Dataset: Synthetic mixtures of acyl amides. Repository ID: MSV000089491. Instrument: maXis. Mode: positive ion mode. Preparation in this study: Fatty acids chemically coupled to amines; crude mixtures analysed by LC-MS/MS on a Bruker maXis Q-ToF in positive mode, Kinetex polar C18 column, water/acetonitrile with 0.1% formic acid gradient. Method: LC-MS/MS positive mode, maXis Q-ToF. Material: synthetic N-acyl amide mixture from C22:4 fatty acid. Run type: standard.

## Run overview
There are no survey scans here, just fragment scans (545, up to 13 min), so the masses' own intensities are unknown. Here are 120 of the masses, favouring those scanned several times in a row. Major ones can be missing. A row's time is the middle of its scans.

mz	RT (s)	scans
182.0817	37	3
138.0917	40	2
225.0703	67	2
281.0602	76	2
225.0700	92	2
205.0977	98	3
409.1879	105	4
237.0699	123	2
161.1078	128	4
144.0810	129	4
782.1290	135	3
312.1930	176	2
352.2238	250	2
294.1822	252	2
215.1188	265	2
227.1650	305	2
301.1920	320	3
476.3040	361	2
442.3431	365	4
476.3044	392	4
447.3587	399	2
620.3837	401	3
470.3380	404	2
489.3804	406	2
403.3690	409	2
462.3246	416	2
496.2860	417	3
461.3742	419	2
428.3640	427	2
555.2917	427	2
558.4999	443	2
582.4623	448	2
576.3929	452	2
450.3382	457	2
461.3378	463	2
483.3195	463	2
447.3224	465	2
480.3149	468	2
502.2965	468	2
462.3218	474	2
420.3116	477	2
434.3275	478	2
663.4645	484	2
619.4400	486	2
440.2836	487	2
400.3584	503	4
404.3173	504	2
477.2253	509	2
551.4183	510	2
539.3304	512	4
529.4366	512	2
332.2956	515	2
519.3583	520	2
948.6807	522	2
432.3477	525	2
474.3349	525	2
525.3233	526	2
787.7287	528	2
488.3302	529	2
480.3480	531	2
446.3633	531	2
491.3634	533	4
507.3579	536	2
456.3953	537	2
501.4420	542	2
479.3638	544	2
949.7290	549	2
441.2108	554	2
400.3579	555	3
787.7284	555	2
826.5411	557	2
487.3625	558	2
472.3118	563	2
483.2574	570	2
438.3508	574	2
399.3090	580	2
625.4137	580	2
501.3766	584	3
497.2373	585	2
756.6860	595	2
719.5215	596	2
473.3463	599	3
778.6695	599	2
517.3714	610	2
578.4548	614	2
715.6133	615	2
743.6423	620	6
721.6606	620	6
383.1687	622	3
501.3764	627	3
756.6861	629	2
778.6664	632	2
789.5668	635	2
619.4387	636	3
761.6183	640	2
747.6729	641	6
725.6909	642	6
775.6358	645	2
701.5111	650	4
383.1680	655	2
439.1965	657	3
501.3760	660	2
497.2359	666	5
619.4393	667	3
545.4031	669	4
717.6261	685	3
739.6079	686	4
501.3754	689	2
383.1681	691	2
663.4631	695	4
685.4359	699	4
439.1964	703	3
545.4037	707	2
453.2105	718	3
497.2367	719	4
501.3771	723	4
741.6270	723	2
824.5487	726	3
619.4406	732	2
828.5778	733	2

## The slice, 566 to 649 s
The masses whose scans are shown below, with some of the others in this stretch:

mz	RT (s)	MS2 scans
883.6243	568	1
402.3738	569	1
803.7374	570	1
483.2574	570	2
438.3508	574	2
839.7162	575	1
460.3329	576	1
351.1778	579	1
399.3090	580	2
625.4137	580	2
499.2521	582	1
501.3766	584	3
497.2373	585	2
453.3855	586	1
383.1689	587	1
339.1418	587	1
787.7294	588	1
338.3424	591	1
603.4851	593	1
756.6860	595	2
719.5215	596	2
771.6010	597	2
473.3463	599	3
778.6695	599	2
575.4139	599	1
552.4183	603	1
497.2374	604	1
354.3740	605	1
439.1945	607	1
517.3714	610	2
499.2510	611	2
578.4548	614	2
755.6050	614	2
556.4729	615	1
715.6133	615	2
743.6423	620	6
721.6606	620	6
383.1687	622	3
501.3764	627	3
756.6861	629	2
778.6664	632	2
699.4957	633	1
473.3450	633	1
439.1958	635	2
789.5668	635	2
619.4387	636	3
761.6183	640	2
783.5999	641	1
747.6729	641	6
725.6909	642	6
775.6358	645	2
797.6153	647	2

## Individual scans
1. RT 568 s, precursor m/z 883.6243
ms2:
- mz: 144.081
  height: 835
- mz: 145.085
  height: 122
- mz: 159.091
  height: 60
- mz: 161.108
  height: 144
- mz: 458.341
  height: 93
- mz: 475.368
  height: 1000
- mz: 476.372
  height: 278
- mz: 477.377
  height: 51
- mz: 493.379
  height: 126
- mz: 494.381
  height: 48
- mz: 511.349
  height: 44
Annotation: By mass alone: 161.108 C10H13N2+, 144.081 C10H10N+.

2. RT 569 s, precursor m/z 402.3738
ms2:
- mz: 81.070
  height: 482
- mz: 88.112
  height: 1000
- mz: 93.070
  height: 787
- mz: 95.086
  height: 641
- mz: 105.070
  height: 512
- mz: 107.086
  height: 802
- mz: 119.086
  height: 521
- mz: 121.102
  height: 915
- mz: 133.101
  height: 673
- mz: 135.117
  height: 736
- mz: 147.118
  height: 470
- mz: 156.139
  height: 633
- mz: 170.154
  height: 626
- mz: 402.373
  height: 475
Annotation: The ion is C27H48NO+. (p = 1.00).
Peak assignments: 81.070: C6H9+ | 88.112: C5H14N+ | 93.070: C7H9+ | 95.086: C7H11+ | 105.070: C8H9+ | 107.086: C8H11+ | 119.086: C9H11+ | 121.102: C9H13+ | 133.101: C10H13+ | 135.117: C10H15+ | 147.118: C11H15+ | 156.139: C9H18NO+ | 170.154: C10H20NO+ | 402.373: precursor

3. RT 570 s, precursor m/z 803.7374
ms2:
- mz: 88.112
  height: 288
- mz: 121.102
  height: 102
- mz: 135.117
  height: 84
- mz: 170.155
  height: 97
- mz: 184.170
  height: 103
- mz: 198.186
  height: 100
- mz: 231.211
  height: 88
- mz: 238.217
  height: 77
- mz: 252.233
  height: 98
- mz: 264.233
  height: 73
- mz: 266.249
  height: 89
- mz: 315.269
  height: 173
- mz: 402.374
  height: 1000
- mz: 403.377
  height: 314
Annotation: The ion at 402.374 would be the monomer if this is a proton-bound dimer. By mass alone: 170.155 C10H20NO+, 135.117 C10H15+, 121.102 C9H13+, 88.112 C5H14N+.

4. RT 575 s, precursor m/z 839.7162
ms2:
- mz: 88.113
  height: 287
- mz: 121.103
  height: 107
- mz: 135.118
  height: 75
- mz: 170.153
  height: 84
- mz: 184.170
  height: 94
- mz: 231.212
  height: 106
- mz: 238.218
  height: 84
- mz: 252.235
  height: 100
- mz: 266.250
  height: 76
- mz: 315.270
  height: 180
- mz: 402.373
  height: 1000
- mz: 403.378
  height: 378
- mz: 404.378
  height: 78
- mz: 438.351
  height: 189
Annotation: By mass alone: 135.118 C10H15+, 88.113 C5H14N+.

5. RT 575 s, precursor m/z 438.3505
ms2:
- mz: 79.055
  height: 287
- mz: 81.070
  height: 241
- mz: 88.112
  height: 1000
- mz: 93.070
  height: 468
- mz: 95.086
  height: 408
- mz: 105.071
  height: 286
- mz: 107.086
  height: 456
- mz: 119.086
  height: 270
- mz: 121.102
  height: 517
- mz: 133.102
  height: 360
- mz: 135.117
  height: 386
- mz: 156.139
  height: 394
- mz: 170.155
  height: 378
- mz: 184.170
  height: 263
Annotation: By mass alone: 170.155 C10H20NO+, 156.139 C9H18NO+, 135.117 C10H15+, 133.102 C10H13+, 121.102 C9H13+, 119.086 C9H11+, 107.086 C8H11+, 95.086 C7H11+, 93.070 C7H9+, 88.112 C5H14N+, 81.070 C6H9+, 79.055 C6H7+. Ranked ion formulas (unconfirmed): C26H49NO2P+ 0.08.

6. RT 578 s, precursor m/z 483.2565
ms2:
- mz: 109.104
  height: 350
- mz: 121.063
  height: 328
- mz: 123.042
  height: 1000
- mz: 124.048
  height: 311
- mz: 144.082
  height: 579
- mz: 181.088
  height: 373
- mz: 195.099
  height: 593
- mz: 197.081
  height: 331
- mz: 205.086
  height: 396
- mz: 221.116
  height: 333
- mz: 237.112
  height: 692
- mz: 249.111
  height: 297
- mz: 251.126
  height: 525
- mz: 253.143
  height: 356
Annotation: Not annotated.

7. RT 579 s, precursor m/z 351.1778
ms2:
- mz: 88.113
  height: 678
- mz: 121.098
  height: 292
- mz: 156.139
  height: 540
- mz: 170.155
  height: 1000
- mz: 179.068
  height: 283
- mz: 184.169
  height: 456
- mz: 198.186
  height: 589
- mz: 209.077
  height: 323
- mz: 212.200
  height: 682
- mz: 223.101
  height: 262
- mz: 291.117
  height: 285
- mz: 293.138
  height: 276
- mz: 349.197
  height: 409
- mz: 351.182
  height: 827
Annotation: By mass alone: 156.139 C9H18NO+.

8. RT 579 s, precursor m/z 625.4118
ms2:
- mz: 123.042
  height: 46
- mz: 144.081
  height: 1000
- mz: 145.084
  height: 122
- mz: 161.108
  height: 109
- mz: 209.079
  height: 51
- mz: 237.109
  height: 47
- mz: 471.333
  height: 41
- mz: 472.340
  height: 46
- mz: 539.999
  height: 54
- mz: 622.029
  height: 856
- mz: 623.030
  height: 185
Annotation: By mass alone: 161.108 C10H13N2+, 144.081 C10H10N+.

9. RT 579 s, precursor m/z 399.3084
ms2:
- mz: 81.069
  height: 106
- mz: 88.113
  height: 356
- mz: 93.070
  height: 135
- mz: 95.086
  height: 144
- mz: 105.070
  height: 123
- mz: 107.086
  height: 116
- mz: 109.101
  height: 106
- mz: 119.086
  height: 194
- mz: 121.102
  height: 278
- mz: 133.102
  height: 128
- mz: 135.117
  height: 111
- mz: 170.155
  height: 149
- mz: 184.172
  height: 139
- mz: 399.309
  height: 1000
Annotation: By mass alone: 170.155 C10H20NO+, 135.117 C10H15+, 133.102 C10H13+, 121.102 C9H13+, 119.086 C9H11+, 109.101 C8H13+, 107.086 C8H11+, 105.070 C8H9+, 95.086 C7H11+, 93.070 C7H9+, 88.113 C5H14N+.

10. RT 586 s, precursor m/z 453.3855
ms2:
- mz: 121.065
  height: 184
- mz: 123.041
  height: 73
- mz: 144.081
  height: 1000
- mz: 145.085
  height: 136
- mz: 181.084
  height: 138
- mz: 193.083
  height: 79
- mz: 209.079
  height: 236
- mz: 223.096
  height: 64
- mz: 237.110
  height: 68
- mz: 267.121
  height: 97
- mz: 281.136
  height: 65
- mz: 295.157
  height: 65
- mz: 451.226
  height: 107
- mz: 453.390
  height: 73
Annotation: Likely formula C30H48N2O ([M+H]+, ion C30H49N2O+). (p = 0.75).
Peak assignments: 121.065: C8H9O+ | 144.081: C10H10N+ | 453.390: precursor

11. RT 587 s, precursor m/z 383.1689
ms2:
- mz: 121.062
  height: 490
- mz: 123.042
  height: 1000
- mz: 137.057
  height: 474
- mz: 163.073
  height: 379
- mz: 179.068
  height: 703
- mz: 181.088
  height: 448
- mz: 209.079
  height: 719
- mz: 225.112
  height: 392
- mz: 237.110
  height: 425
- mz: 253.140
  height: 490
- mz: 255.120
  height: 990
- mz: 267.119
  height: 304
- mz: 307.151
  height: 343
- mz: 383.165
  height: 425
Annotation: Likely formula C17H28O8 ([M+Na]+, ion C17H28NaO8+). A better scan would help confirm this. (p = 0.78).
Peak assignments: 121.062: C6H10NaO+ | 123.042: C5H8NaO2+ | 137.057: C6H10NaO2+ | 163.073: C8H12NaO2+ | 179.068: C8H12NaO3+ | 209.079: C9H14NaO4+ | 225.112: C12H17O4+ | 237.110: C11H18NaO4+ | 255.120: C11H20NaO5+ | 307.151: C15H24NaO5+ | 383.165: precursor

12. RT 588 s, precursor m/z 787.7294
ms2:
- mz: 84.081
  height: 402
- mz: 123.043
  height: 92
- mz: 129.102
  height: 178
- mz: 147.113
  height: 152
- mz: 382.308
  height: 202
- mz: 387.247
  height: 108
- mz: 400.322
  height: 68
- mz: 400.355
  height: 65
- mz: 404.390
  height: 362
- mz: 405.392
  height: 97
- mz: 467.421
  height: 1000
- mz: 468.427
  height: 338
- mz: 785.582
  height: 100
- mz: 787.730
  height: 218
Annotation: By mass alone: 147.113 C6H15N2O2+, 84.081 C5H10N+. Possible markers: 84.081 (lysine or pipecolate immonium).

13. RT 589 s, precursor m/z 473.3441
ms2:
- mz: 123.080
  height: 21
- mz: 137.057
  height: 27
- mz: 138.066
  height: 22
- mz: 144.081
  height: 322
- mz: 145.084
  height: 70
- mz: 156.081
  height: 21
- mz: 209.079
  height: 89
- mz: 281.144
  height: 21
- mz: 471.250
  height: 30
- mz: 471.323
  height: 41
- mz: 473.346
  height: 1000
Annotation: By mass alone: 156.081 C11H10N+, 144.081 C10H10N+.

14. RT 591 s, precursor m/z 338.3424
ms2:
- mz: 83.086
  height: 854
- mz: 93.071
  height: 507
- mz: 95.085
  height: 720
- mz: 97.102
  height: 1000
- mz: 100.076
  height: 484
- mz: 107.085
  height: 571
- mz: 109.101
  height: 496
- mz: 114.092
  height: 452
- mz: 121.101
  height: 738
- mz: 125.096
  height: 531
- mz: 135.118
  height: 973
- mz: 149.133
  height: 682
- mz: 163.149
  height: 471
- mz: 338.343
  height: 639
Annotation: Likely formula C22H43NO ([M+H]+, ion C22H44NO+). (p = 0.97). Likely class: Fatty Acyls.
Peak assignments: 83.086: C6H11+ | 93.071: C7H9+ | 95.085: C7H11+ | 97.102: C7H13+ | 100.076: C5H10NO+ | 107.085: C8H11+ | 109.101: C8H13+ | 114.092: C6H12NO+ | 121.101: C9H13+ | 125.096: C8H13O+ | 135.118: C10H15+ | 149.133: C11H17+ | 163.149: C12H19+ | 338.343: precursor

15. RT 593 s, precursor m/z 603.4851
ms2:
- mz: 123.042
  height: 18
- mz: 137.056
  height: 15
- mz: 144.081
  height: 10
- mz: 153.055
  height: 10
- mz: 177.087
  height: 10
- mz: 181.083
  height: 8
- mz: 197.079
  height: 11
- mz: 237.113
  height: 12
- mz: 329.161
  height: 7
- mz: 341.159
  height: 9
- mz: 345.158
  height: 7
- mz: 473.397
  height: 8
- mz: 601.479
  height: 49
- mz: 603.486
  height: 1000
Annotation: By mass alone: 153.055 C8H9O3+, 144.081 C10H10N+.

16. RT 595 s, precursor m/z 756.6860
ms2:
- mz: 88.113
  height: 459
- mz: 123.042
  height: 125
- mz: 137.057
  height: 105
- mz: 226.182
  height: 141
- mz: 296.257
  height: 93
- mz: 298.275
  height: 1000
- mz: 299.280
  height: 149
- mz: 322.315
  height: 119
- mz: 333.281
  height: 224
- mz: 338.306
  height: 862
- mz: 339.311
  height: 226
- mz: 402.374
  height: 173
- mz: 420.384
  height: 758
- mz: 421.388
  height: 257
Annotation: By mass alone: 88.113 C5H14N+.

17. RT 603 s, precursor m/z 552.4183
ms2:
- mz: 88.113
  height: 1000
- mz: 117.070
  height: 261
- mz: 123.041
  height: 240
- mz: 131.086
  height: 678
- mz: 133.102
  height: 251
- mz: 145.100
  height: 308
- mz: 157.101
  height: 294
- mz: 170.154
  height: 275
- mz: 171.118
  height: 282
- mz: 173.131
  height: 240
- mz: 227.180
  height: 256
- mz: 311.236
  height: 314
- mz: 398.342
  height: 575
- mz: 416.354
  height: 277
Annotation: Ranked ion formulas (unconfirmed): C32H59NO4P+ 0.67. Top candidate: [M+H]+ of C32H58NO4P. Assuming C32H59NO4P+: assigned ions: 398.342 C27H44NO+, 311.236 C15H36O4P+, 227.180 C17H23+, 170.154 C10H20NO+, 157.101 C12H13+, 133.102 C10H13+, 131.086 C10H11+, 117.070 C9H9+, 88.113 C5H14N+.

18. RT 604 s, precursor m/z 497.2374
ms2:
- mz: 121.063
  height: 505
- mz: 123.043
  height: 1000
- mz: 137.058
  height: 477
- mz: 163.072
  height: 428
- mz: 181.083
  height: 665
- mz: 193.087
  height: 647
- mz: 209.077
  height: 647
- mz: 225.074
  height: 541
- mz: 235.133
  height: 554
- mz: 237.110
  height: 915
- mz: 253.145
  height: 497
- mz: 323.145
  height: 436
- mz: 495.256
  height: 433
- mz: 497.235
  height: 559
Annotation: Tentative composition C23H38NaO10+. (p = 0.67).
Peak assignments: 121.063: C6H10NaO+ | 123.043: C5H8NaO2+ | 137.058: C6H10NaO2+ | 181.083: C8H14NaO3+ | 193.087: C11H13O3+ | 225.074: C9H14NaO5+ | 235.133: C14H19O3+ | 237.110: C11H18NaO4+ | 253.145: C14H21O4+ | 497.235: precursor

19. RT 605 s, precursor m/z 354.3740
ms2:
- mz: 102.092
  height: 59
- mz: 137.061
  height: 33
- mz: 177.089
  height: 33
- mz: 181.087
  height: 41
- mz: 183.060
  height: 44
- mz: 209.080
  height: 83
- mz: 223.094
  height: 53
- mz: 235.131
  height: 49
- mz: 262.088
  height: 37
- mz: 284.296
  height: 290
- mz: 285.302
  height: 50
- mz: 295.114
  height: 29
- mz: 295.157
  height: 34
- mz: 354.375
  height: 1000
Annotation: Likely amylamine-C18:0, CCCCCCCCCCCCCCCCCC(=O)NCCCCC or a close isomer (C23H47NO, [M+H]+).

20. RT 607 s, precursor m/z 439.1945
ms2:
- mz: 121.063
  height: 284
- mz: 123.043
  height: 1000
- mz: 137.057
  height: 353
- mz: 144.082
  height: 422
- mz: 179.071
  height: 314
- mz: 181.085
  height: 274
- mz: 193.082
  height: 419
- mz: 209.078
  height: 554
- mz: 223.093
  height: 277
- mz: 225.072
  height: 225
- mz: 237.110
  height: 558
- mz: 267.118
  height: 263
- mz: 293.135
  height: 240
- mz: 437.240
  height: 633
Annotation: Unassigned.

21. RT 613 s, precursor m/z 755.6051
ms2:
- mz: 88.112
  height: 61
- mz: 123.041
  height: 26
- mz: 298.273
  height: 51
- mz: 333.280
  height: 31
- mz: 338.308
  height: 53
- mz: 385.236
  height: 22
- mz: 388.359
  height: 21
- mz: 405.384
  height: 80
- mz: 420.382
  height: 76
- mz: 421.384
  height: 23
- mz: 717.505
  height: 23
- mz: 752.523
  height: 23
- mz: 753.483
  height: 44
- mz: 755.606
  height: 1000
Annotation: By mass alone: 88.112 C5H14N+.

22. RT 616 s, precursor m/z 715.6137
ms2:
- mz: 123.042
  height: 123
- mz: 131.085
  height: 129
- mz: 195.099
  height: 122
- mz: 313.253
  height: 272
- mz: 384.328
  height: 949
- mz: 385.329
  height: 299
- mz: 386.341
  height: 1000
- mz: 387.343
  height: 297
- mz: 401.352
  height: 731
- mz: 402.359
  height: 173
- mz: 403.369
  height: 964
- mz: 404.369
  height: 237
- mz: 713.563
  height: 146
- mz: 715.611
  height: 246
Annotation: No annotation.

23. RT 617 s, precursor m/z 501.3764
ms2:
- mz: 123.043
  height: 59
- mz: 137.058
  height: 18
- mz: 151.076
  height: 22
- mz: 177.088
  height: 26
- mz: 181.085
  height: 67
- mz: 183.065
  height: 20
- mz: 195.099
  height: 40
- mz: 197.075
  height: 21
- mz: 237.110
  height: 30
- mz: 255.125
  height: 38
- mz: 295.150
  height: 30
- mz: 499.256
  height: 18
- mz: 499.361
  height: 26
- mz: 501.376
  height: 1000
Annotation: By mass alone: 151.076 C9H11O2+.

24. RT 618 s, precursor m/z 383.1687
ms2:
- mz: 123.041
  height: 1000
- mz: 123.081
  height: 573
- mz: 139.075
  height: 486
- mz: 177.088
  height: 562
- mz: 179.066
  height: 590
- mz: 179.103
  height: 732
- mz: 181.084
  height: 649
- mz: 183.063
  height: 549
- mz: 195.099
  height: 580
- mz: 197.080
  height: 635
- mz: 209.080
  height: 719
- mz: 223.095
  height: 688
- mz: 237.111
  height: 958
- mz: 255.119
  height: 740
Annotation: Tentative composition C17H28NaO8+. (p = 0.69).
Peak assignments: 123.041: C5H8NaO2+ | 123.081: C8H11O+ | 139.075: C8H11O2+ | 181.084: C8H14NaO3+ | 183.063: C7H12NaO4+ | 195.099: C9H16NaO3+ | 209.080: C9H14NaO4+ | 223.095: C10H16NaO4+ | 237.111: C11H18NaO4+

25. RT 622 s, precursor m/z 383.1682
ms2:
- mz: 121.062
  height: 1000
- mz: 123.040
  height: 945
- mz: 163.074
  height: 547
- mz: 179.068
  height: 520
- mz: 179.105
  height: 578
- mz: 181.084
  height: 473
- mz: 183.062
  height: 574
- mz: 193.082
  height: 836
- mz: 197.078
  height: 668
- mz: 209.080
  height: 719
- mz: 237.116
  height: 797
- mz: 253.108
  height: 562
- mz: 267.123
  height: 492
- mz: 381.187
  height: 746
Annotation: Likely formula C17H28O8 ([M+Na]+, ion C17H28NaO8+). (p = 0.85).
Peak assignments: 121.062: C6H10NaO+ | 163.074: C8H12NaO2+ | 179.068: C8H12NaO3+ | 179.105: C9H16NaO2+ | 181.084: C8H14NaO3+ | 183.062: C7H12NaO4+ | 197.078: C8H14NaO4+ | 209.080: C9H14NaO4+ | 253.108: C13H17O5+ | 267.123: C14H19O5+

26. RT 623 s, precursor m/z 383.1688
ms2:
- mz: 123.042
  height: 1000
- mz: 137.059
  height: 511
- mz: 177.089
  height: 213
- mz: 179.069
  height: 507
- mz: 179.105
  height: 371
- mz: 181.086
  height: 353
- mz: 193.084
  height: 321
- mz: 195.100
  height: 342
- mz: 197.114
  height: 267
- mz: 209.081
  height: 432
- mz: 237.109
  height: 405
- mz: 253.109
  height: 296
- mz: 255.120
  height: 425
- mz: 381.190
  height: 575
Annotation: Likely formula C17H28O8 ([M+Na]+, ion C17H28NaO8+). (p = 0.86).
Peak assignments: 123.042: C5H8NaO2+ | 137.059: C8H9O2+ | 177.089: C9H14NaO2+ | 179.069: C8H12NaO3+ | 179.105: C9H16NaO2+ | 181.086: C10H13O3+ | 193.084: C9H14NaO3+ | 195.100: C9H16NaO3+ | 197.114: C9H18NaO3+ | 209.081: C11H13O4+ | 253.109: C13H17O5+ | 255.120: C11H20NaO5+

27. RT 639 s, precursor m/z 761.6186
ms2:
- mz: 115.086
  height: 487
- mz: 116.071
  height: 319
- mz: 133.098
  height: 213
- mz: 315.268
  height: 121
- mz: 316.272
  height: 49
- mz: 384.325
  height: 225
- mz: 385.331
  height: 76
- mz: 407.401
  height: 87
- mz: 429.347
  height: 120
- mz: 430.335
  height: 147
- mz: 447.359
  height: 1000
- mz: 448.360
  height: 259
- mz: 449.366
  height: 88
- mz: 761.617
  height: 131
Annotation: By mass alone: 133.098 C5H13N2O2+, 116.071 C5H10NO2+, 115.086 C5H11N2O+.

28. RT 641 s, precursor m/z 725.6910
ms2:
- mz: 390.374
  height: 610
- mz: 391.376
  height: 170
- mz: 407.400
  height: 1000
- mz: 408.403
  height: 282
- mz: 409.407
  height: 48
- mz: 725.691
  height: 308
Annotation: Ranked ion formulas (unconfirmed): C48H89N2O2+ 0.56. Assuming C48H89N2O2+: assigned product ions: 407.400 C26H51N2O+, 390.374 C26H48NO+.

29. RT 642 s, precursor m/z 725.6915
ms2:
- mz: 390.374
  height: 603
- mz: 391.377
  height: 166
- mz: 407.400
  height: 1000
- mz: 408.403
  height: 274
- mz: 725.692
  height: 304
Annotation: Ranked ion formulas (unconfirmed): C48H89N2O2+ 0.23.

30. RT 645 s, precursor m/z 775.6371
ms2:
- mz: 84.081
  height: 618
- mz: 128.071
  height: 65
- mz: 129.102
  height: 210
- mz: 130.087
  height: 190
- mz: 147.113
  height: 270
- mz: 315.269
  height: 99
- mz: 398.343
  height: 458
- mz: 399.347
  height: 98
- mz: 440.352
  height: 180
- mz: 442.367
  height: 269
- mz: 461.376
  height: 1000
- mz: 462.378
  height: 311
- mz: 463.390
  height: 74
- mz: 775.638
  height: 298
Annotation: Tentative composition C50H83N2O4+. (p = 0.67).
Possible structures for C50H82N2O4 [M+H]+ (probability): CCCCCC=CCC=CCC=CCC=CCCCCCC(=O)NCCCCC(NC(=O)CCCCCC=CCC=CCC=CCC=CCCCCC)C(=O)O (in silico) 13% | something else 87%
Peak assignments: 84.081: C5H10N+ | 128.071: C6H10NO2+ | 129.102: C6H13N2O+ | 130.087: C6H12NO2+ | 147.113: C6H15N2O2+ | 315.269: C22H35O+ | 398.343: C27H44NO+ | 440.352: C29H46NO2+ | 442.367: C29H48NO2+ | 461.376: C28H49N2O3+ | 463.390: C28H51N2O3+ | 775.638: precursor

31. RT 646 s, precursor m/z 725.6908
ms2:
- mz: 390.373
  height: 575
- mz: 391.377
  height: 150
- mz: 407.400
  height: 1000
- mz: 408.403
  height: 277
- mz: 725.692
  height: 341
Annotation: Ranked ion formulas (unconfirmed): C48H89N2O2+ 0.39.

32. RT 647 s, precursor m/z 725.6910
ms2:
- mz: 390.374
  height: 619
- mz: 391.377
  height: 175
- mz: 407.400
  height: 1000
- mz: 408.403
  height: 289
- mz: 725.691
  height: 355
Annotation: Ranked ion formulas (unconfirmed): C48H89N2O2+ 0.35.

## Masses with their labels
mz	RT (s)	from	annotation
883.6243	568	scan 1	unassigned
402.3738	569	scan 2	C27H48NO+
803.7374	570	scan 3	unassigned
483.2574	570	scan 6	unassigned
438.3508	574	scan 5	unassigned
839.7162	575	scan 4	unassigned
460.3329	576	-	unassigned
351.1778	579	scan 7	unassigned
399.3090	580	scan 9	unassigned
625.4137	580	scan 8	unassigned
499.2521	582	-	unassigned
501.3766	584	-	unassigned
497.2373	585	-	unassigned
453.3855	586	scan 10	probably C30H48N2O [M+H]+
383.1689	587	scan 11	probably C17H28O8 [M+Na]+
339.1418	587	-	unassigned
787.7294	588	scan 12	unassigned
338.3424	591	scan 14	probably C22H43NO [M+H]+
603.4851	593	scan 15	unassigned
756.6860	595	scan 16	unassigned
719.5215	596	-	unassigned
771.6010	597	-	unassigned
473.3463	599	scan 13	unassigned
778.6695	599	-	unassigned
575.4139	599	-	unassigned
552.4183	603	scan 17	unassigned
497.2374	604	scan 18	tentatively C23H38NaO10+
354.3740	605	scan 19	likely amylamine-C18:0 or an isomer, C23H47NO [M+H]+
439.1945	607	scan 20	unassigned
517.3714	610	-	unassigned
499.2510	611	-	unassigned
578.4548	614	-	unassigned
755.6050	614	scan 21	unassigned
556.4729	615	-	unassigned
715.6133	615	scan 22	unassigned
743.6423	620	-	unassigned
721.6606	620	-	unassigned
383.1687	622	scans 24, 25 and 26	probably C17H28O8 [M+Na]+
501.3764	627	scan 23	unassigned
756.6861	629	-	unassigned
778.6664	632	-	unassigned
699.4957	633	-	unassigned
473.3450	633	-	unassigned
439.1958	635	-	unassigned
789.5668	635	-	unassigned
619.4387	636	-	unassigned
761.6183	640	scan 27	unassigned
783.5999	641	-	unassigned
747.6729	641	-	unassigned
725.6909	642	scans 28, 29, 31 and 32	unassigned
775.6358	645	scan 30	tentatively C50H83N2O4+
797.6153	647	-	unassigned